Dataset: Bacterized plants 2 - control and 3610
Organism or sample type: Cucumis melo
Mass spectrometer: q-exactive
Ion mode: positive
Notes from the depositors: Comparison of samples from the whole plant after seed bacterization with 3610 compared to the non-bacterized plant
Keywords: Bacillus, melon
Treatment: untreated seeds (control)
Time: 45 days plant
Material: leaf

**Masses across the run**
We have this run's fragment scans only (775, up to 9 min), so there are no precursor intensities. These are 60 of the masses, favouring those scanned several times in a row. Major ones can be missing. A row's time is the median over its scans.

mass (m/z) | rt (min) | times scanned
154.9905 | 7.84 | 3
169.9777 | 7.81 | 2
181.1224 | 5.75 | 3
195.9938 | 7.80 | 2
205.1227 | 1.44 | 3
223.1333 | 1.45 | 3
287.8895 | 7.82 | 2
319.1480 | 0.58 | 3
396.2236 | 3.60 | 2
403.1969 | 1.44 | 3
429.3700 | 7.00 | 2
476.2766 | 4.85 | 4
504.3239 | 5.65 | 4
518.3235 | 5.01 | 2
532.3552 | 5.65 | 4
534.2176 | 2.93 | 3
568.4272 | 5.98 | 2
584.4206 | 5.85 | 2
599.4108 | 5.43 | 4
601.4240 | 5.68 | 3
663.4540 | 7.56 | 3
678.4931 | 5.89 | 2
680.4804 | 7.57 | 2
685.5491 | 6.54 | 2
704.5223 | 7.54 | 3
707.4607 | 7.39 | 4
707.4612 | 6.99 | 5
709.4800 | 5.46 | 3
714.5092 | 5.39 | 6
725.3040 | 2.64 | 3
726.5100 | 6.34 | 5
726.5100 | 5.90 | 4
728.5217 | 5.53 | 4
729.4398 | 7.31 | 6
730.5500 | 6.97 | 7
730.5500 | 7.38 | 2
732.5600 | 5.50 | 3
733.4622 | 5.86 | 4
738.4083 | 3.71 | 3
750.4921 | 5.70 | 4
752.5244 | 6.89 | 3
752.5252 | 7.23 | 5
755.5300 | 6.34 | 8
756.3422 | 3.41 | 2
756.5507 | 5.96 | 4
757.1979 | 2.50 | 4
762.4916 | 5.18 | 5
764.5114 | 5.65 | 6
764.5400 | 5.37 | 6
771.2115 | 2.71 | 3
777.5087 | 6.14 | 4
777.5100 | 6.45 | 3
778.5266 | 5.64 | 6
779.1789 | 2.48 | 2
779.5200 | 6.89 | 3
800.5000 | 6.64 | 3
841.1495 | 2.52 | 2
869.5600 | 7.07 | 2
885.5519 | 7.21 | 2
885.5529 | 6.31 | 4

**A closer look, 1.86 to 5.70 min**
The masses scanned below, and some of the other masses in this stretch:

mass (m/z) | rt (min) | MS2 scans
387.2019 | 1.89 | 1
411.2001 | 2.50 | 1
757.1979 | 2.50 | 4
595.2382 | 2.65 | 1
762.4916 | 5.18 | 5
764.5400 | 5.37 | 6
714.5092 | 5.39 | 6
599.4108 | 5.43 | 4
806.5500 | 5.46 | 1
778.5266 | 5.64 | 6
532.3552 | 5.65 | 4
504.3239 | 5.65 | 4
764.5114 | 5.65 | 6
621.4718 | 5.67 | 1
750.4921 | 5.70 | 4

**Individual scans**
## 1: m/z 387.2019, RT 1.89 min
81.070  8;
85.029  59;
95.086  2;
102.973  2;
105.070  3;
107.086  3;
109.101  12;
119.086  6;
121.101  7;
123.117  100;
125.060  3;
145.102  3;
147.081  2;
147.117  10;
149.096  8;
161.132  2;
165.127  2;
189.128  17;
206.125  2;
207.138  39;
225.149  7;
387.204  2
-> Likely formula C19H30O8 ([M+H]+, ion C19H31O8+).
Chance of each structure for C19H30O8 [M+H]+:
- CC(=O)C=C(O)C1=C(C)CC(OC2OC(CO)C(O)C(O)C2O)CC1(C)C: 0.32
- CC(=O)C=CC12OC1(C)CC(OC1OC(CO)C(O)C(O)C1O)CC2(C)C: 0.11
- Citroside A, CC(=O)C=C=C1C(C)(C)CC(O)CC1(C)OC1OC(CO)C(O)C(O)C1O: 0.04
- none of these: 0.53
Fragment ions:
- 387.204 = C19H31O8+ precursor
- 225.149 = C13H21O3+
- 207.138 = C13H19O2+
- 189.128 = C13H17O+
- 149.096 = C10H13O+
- 147.117 = C11H15+
- 123.117 = C9H15+
- 121.101 = C9H13+
- 119.086 = C9H11+
- 109.101 = C8H13+
- 85.029 = C4H5O2+
- 81.070 = C6H9+

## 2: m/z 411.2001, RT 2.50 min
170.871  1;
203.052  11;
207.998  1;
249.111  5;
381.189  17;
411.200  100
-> Likely formula C19H32O8 ([M+Na]+, ion C19H32NaO8+). This scan alone may not settle the call.
Fragment ions:
- 411.200 = C19H32NaO8+ precursor
- 381.189 = C18H30NaO7+ (CH2O lost)
- 249.111 = C12H18NaO4+
- 203.052 = C6H12NaO6+

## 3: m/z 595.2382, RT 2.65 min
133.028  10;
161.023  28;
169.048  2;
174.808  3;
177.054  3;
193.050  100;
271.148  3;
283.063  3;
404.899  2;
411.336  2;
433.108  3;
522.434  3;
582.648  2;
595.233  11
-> Best ion formula, uncertain: C29H39O13+.
Fragment ions:
- 595.233 = C29H39O13+ precursor
- 193.050 = C10H9O4+
- 161.023 = C9H5O3+
- 133.028 = C8H5O2+

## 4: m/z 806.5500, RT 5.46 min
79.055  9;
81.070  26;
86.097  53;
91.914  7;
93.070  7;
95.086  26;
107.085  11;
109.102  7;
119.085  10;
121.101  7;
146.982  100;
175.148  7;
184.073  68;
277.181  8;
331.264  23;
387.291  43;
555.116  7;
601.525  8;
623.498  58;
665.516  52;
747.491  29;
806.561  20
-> Low-mass fragments fit 121.101 C9H13+, 119.085 C9H11+, 109.102 C8H13+, 107.085 C8H11+, 95.086 C7H11+, 93.070 C7H9+, 86.097 C5H12N+, 81.070 C6H9+, 79.055 C6H7+. Formula: undetermined. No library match.

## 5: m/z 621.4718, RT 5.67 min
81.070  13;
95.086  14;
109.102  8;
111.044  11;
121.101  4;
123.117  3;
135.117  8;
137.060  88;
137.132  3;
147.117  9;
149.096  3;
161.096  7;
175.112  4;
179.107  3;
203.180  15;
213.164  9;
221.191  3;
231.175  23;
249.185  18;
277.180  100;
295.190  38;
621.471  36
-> Best ion formula, uncertain: C37H65O7+.
Fragment ions:
- 621.471 = C37H65O7+ precursor
- 295.190 = C17H27O4+
- 277.180 = C17H25O3+
- 249.185 = C16H25O2+
- 231.175 = C16H23O+
- 213.164 = C16H21+
- 203.180 = C15H23+
- 175.112 = C12H15O+
- 161.096 = C11H13O+
- 147.117 = C11H15+
- 137.060 = C8H9O2+
- 135.117 = C10H15+
- 111.044 = C6H7O2+
- 109.102 = C8H13+
- 95.086 = C7H11+
- 81.070 = C6H9+

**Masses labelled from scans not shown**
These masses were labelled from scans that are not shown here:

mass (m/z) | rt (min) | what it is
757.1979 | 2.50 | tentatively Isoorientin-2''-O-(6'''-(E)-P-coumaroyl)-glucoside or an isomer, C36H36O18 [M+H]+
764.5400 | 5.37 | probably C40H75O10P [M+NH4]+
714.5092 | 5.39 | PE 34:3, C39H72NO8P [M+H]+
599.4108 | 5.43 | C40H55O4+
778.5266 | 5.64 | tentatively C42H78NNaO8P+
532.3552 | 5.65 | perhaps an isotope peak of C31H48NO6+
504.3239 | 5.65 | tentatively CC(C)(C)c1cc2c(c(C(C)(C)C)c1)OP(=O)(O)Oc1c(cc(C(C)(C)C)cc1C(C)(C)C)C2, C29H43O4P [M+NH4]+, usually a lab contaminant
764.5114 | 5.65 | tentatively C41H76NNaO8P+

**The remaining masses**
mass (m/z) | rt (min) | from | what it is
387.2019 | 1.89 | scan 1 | probably C19H30O8 [M+H]+
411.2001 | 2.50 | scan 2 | probably C19H32O8 [M+Na]+
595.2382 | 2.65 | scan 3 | tentatively C29H39O13+
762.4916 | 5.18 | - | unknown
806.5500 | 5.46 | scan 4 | unknown
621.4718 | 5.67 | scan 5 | tentatively C37H65O7+
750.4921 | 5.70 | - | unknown